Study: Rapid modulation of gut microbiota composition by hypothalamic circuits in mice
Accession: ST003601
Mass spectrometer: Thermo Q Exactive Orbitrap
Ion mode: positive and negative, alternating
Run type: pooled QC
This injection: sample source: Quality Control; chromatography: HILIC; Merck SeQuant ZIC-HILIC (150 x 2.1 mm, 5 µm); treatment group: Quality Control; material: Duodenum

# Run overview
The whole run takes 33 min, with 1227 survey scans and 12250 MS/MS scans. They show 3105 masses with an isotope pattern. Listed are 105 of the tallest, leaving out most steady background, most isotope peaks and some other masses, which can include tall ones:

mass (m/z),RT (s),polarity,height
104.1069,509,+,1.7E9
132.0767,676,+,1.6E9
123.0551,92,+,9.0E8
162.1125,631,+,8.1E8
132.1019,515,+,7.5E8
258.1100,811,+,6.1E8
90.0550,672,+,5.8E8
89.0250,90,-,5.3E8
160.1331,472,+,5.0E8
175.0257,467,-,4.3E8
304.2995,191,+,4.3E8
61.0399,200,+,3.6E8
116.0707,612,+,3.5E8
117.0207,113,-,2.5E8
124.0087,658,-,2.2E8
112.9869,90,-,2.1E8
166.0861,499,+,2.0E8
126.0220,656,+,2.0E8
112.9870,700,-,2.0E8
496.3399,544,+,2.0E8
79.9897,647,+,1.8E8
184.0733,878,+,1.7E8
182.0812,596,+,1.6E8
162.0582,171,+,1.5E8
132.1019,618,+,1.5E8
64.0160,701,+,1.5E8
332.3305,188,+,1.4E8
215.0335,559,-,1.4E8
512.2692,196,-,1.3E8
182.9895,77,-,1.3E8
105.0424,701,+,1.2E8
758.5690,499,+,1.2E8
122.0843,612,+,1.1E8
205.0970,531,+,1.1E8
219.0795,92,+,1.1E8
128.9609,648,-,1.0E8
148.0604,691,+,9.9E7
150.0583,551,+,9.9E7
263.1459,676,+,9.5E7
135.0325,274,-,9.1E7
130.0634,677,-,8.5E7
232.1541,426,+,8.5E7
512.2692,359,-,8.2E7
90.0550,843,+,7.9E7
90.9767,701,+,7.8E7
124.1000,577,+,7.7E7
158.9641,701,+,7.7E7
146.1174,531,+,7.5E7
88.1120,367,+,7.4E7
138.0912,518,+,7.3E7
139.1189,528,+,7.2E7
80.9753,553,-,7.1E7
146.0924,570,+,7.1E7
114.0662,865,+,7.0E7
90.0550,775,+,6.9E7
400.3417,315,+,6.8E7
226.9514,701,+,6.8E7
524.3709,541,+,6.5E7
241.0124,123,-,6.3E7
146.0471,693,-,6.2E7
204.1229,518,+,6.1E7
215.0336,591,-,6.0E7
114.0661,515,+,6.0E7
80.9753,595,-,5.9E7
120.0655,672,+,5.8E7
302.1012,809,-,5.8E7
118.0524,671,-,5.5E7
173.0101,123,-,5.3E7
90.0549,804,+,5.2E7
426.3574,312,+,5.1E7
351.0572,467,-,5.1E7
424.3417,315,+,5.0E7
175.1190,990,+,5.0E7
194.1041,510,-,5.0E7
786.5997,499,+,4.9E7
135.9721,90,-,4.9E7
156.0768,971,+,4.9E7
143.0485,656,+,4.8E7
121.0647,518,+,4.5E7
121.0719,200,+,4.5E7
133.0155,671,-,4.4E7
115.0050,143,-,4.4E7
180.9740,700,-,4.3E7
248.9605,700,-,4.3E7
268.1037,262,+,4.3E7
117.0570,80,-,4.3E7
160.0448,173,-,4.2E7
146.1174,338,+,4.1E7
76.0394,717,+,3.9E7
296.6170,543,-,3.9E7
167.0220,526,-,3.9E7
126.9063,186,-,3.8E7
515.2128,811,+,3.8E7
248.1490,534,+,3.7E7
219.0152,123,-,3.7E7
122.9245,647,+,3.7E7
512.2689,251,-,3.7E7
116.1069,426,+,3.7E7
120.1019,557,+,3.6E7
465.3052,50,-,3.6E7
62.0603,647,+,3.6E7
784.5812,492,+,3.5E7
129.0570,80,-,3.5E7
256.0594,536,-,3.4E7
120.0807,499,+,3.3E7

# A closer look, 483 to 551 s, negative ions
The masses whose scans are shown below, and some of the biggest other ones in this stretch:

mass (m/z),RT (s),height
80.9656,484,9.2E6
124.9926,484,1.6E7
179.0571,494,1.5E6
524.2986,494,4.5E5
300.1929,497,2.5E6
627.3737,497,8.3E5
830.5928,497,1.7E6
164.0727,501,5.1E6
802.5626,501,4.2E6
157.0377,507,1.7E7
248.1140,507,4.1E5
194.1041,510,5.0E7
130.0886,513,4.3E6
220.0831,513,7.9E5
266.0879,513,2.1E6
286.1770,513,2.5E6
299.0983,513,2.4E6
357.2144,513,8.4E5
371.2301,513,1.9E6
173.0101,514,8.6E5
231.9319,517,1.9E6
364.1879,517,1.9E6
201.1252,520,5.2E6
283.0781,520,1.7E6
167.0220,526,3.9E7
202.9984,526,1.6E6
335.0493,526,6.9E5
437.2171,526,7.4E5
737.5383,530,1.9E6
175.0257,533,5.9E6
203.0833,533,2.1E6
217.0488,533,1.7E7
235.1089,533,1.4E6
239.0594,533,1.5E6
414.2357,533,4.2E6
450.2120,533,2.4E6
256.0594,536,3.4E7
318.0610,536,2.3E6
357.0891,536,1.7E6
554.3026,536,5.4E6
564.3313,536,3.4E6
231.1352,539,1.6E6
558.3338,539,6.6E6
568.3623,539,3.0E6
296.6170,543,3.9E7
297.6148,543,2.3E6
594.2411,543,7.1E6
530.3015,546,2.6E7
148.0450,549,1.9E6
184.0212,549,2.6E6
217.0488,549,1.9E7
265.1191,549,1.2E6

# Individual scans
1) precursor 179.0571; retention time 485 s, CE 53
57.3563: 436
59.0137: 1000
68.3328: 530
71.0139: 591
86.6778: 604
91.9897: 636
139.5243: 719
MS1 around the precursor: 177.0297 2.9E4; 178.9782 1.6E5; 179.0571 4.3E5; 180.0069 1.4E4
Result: Tentative composition C7H7N4O2-. Much of the strong signal is not assigned to this ion.

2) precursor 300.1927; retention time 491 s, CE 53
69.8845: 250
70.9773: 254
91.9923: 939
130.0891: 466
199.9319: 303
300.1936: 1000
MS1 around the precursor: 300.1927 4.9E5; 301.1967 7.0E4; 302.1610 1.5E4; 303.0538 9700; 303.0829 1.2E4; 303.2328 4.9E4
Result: Ion formula C14H26N3O4-; adduct and structure open. A better scan would help confirm this. Much of the strong signal is not assigned to this ion.

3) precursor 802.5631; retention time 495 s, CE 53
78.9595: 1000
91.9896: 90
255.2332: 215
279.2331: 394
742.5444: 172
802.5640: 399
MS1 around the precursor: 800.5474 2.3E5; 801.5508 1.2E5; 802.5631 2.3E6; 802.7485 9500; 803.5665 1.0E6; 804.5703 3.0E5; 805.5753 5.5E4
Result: C43H81NO10P-; most likely C42H80NO8P as [M+HCOO]-. No structure assigned. (p = 0.88). Likely class: Glycerophospholipids.
Assigned peaks:
  m/z 78.9595 O3P-
  m/z 255.2332 C16H31O2-
  m/z 279.2331 C18H31O2-
  m/z 802.5640 C43H81NO10P- (precursor)

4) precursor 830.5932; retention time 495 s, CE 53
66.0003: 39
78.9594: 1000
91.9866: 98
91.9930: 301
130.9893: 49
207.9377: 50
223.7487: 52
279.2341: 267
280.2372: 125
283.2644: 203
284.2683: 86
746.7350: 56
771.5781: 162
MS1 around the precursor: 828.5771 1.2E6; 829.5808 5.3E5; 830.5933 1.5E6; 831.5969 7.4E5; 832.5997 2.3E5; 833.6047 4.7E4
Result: Tentative composition C45H85NO10P-. A better scan would help confirm this. (p = 0.69).
Assigned peaks:
  m/z 78.9594 O3P-
  m/z 279.2341 C18H31O2-
  m/z 283.2644 C18H35O2-
  m/z 771.5781 C43H82NO8P-•

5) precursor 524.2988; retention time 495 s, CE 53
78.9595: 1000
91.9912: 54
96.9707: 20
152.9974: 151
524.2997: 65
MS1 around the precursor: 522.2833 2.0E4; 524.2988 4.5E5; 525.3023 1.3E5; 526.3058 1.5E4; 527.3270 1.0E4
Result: Tentative composition C24H47NO9P-. (p = 0.64).
Assigned peaks:
  m/z 78.9595 O3P-
  m/z 524.2997 C24H47NO9P- (precursor)

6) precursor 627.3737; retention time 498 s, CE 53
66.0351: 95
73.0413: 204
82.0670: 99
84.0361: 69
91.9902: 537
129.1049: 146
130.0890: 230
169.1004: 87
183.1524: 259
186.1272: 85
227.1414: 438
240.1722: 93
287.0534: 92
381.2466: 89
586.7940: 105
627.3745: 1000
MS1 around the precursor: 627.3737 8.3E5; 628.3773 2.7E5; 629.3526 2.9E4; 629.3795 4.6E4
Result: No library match. No formula scored well. Small ions: 73.0413 C2H5N2O-, 66.0351 C4H4N-.

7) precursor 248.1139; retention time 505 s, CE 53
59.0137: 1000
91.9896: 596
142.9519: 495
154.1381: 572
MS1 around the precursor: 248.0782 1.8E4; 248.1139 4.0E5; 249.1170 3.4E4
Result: Ion formula C10H18NO6-; adduct and structure open. (p = 0.94).
Assigned peaks:
  m/z 59.0137 C2H3O2-

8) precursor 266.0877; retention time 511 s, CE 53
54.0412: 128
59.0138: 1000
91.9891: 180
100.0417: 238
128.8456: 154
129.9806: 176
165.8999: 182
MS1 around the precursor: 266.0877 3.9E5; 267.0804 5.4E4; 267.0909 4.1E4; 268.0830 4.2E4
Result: Tentative composition C9H16NO8-. A better scan would help confirm this.

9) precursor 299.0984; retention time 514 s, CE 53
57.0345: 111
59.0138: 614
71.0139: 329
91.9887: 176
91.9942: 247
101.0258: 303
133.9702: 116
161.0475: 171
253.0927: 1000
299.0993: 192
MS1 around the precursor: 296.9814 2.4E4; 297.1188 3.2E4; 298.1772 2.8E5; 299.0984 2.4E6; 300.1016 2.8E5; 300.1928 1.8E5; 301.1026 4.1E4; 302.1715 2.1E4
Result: Ion formula C10H19O10-; adduct and structure open. (p = 1.00).
Assigned peaks:
  m/z 57.0345 C3H5O-
  m/z 59.0138 C2H3O2-
  m/z 71.0139 C3H3O2-
  m/z 253.0927 C9H17O8- loss of CH2O2
  m/z 299.0993 C10H19O10- (precursor)

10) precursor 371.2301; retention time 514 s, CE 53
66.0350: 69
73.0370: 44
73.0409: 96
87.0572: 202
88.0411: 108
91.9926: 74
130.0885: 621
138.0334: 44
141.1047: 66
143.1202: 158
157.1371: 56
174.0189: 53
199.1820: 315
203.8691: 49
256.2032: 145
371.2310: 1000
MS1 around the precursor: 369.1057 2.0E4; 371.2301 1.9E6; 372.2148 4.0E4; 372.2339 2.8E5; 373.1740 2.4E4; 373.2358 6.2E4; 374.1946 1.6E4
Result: C17H31N4O5-; most likely C17H32N4O5 as [M-H]-. No structure assigned. (p = 0.78).
Assigned peaks:
  m/z 66.0350 C4H4N-
  m/z 73.0409 C2H5N2O-
  m/z 87.0572 C3H7N2O-
  m/z 88.0411 C3H6NO2-
  m/z 199.1820 C11H23N2O-
  m/z 256.2032 C13H26N3O2-
  m/z 371.2310 C17H31N4O5- (precursor)

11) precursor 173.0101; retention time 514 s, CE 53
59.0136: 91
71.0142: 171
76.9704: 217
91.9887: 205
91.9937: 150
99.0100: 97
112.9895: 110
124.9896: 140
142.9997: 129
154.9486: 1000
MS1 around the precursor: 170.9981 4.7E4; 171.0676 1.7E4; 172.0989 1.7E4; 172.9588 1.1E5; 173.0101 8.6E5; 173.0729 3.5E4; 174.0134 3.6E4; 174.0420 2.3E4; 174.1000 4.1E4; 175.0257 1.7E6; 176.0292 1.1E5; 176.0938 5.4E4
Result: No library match. No formula scored well. Neutral losses: CH2O to 142.9997, C2H4O2 to 112.9895. Small ions: 71.0142 C3H3O2-, 59.0136 C2H3O2-.

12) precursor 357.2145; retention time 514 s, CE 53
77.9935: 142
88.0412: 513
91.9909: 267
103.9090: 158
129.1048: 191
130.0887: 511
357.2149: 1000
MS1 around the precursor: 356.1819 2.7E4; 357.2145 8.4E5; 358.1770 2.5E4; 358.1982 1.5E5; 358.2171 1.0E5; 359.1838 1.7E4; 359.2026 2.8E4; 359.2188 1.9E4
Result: Tentative composition C16H29N4O5-. A better scan would help confirm this.

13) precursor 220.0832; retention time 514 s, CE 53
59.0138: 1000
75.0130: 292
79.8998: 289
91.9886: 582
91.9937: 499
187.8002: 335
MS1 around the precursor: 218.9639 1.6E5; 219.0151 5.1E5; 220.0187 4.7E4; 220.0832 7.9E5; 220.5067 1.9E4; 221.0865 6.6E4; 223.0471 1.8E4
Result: Tentative composition C8H14NO6-. Another ion of the same compound would help confirm this. Much of the strong signal is not assigned to this ion.

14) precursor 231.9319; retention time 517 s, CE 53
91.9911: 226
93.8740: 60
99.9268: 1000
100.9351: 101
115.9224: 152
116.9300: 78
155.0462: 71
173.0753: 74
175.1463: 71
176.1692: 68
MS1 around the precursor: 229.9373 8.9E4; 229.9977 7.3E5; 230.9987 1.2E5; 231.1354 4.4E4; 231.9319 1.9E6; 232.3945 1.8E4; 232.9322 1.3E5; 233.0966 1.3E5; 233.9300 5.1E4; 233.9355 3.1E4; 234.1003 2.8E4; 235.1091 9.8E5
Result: Likely inorganic or metal-containing ion. A better scan would help confirm this. (p = 0.78)

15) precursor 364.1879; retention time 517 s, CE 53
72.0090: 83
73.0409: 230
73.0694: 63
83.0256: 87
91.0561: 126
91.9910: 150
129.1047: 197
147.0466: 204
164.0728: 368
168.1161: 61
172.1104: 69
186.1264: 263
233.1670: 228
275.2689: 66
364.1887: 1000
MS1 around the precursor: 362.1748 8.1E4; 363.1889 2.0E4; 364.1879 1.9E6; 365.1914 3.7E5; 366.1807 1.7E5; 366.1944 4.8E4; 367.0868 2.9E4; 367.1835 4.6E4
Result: C18H26N3O5-; most likely C18H27N3O5 as [M-H]-. No structure assigned. (p = 0.98).
Assigned peaks:
  m/z 72.0090 C2H2NO2-
  m/z 73.0409 C2H5N2O-
  m/z 83.0256 C3H3N2O-
  m/z 91.0561 C7H7-
  m/z 164.0728 C9H10NO2-
  m/z 233.1670 C14H21N2O-
  m/z 364.1887 C18H26N3O5- (precursor)
Candidates for C18H27N3O5 [M-H]-, with the chance of each:
  Ser-Leu-Phe, CC(C)CC(NC(=O)C(N)CO)C(=O)NC(Cc1ccccc1)C(=O)O: 17%
  Ser-Ile-Phe, CCC(C)C(NC(=O)C(N)CO)C(=O)NC(Cc1ccccc1)C(=O)O: 8%
  none of these: 75%

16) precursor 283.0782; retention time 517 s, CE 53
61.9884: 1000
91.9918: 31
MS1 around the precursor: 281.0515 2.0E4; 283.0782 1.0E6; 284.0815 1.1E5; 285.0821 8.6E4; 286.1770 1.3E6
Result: Tentative composition C8H15N2O9-. A better scan would help confirm this. (p = 0.77)

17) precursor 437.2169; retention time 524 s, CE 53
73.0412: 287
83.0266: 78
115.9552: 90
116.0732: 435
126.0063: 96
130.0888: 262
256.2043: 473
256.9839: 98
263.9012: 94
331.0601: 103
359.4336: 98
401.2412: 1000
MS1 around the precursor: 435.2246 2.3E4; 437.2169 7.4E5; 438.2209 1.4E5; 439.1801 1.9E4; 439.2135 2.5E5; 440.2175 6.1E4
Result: C18H34ClN4O6-; most likely C18H34N4O6 as [M+Cl]-. No structure assigned. Another ion of the same compound would help confirm this. (p = 0.75).
Assigned peaks:
  m/z 73.0412 C2H5N2O-
  m/z 401.2412 C18H33N4O6- loss of HCl

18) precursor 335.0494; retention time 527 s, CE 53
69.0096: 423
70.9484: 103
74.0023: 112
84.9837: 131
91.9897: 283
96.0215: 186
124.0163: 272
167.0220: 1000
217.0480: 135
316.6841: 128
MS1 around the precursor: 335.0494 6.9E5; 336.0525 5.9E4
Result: Ion formula C10H7N8O6-; adduct and structure open. (p = 0.95).
Assigned peaks:
  m/z 69.0096 C2HN2O-
  m/z 167.0220 C5H3N4O3-
  m/z 217.0480 C8H5N6O2-

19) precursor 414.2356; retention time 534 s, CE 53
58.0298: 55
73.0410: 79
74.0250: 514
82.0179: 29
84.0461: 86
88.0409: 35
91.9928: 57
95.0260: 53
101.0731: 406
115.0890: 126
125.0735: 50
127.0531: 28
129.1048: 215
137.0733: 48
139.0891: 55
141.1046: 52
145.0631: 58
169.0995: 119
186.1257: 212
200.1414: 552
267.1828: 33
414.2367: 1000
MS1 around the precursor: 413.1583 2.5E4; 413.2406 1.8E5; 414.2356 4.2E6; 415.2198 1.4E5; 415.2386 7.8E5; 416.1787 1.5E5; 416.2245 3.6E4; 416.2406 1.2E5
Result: C18H32N5O6-; most likely C18H33N5O6 as [M-H]-. No structure assigned. (p = 0.95). Likely class: Polypeptides.
Assigned peaks:
  m/z 58.0298 C2H4NO-
  m/z 73.0410 C2H5N2O-
  m/z 74.0250 C2H4NO2-
  m/z 84.0461 C4H6NO-
  m/z 88.0409 C3H6NO2-
  m/z 95.0260 C4H3N2O-
  m/z 101.0731 C4H9N2O-
  m/z 186.1257 C8H16N3O2-
  m/z 200.1414 C9H18N3O2-
  m/z 267.1828 C13H23N4O2-
  m/z 414.2367 C18H32N5O6- (precursor)
Candidates for C18H33N5O6 [M-H]-, with the chance of each:
  CCC(C)C(N)C(=O)NCC(=O)NC(C(=O)NC(C)C(=O)NCC(=O)O)C(C)C: 15%
  CC(NC(=O)C(N)C(C)C)C(=O)NC(C(=O)NC(C)C(=O)NCC(=O)O)C(C)C: 7%
  CC(C)CC(N)C(=O)NCC(=O)NC(C(=O)NC(C)C(=O)NCC(=O)O)C(C)C (in silico): 3%
  none of these: 75%

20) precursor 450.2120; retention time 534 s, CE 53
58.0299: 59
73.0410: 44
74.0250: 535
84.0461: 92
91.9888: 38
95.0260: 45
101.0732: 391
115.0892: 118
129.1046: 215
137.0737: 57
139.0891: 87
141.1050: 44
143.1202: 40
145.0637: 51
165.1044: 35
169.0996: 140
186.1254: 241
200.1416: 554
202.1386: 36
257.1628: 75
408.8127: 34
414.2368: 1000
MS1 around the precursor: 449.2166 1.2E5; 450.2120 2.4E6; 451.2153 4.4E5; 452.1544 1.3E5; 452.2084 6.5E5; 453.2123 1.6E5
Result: Appears at about the same time as scan 19, and together they fit one molecule, C18H33N5O6, as [M-H]- there and [M+Cl]- here. So this ion is probably C18H33ClN5O6-.
Assigned peaks:
  m/z 58.0299 C2H4NO-
  m/z 73.0410 C2H5N2O-
  m/z 74.0250 C2H4NO2-
  m/z 84.0461 C4H6NO-
  m/z 137.0737 C6H14ClO-
  m/z 186.1254 C8H16N3O2-
  m/z 257.1628 C11H21N4O3-
  m/z 414.2368 C18H32N5O6- loss of HCl
Candidates for C18H33N5O6 [M+Cl]-, with the chance of each:
  CCC(C)C(N)C(=O)NCC(=O)NC(C(=O)NC(C)C(=O)NCC(=O)O)C(C)C: 10%
  CC(C)CC(N)C(=O)NCC(=O)NC(C(=O)NC(C)C(=O)NCC(=O)O)C(C)C (in silico): 8%
  none of these: 82%

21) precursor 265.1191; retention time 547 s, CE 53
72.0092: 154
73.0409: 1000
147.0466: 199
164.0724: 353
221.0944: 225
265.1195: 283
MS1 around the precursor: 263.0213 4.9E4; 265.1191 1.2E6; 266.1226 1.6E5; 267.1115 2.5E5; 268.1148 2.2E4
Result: H-Thr-Phe-OH, CC(O)C(N)C(=O)NC(Cc1ccccc1)C(=O)O or a close isomer (C13H18N2O4, [M-H]-). (p = 0.93).
Assigned peaks:
  m/z 72.0092 C2H2NO2-
  m/z 73.0409 C2H5N2O-
  m/z 164.0724 C9H10NO2-
  m/z 265.1195 C13H17N2O4- (precursor)

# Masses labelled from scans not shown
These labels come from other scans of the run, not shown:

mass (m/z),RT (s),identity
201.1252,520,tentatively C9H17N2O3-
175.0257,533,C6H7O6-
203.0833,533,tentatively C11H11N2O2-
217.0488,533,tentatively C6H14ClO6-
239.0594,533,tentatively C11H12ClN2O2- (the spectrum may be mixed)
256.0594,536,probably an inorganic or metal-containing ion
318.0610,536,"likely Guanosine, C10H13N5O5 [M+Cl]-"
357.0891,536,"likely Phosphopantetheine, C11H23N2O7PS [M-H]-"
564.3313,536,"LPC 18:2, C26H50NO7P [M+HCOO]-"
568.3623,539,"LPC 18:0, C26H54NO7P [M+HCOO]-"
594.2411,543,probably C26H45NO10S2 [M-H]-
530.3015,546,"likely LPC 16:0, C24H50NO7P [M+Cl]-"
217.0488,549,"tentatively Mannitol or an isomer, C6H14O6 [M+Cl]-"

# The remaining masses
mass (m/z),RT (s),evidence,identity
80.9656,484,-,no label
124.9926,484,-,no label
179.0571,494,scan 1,tentatively C7H7N4O2- (the spectrum may be mixed)
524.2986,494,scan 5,tentatively C24H47NO9P-
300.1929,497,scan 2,probably C14H26N3O4- (the spectrum may be mixed)
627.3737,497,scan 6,no label
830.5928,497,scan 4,tentatively C45H85NO10P-
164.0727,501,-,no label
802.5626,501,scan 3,probably C42H80NO8P [M+HCOO]-
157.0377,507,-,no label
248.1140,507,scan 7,C10H18NO6-
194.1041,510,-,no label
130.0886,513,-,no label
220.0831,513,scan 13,tentatively C8H14NO6- (the spectrum may be mixed)
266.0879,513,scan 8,tentatively C9H16NO8-
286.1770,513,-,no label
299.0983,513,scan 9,C10H19O10-
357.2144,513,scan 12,tentatively C16H29N4O5-
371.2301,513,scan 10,probably C17H32N4O5 [M-H]-
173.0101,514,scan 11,no label
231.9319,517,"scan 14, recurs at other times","probably an inorganic or metal-containing ion (perhaps background, or a peak's tail)"
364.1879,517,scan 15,probably C18H27N3O5 [M-H]-
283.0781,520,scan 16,tentatively C8H15N2O9-
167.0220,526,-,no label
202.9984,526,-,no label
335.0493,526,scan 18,C10H7N8O6-
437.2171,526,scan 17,probably C18H34N4O6 [M+Cl]-
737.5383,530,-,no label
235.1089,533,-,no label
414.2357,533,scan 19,probably C18H33N5O6 [M-H]-
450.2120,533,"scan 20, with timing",probably [M+Cl]- of the molecule that gives 414.2357 (C18H33N5O6)
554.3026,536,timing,probably [M+Cl]- of the molecule that gives 564.3313 (LPC 18:2)
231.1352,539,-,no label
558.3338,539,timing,probably [M+Cl]- of the molecule that gives 568.3623 (LPC 18:0)
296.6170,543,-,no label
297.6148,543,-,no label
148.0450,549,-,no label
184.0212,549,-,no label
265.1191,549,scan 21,"H-Thr-Phe-OH or an isomer, C13H18N2O4 [M-H]-"

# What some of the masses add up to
- At 533 s, 2 masses probably come from one molecule, C18H33N5O6: 414.2357 [M-H]- and 450.2120 [M+Cl]-.
- At 536 s, 2 masses probably come from one molecule, LPC 18:2 (C26H50NO7P): 564.3313 [M+HCOO]- and 554.3026 [M+Cl]-.
- At 539 s, 2 masses probably come from one molecule, LPC 18:0 (C26H54NO7P): 568.3623 [M+HCOO]- and 558.3338 [M+Cl]-.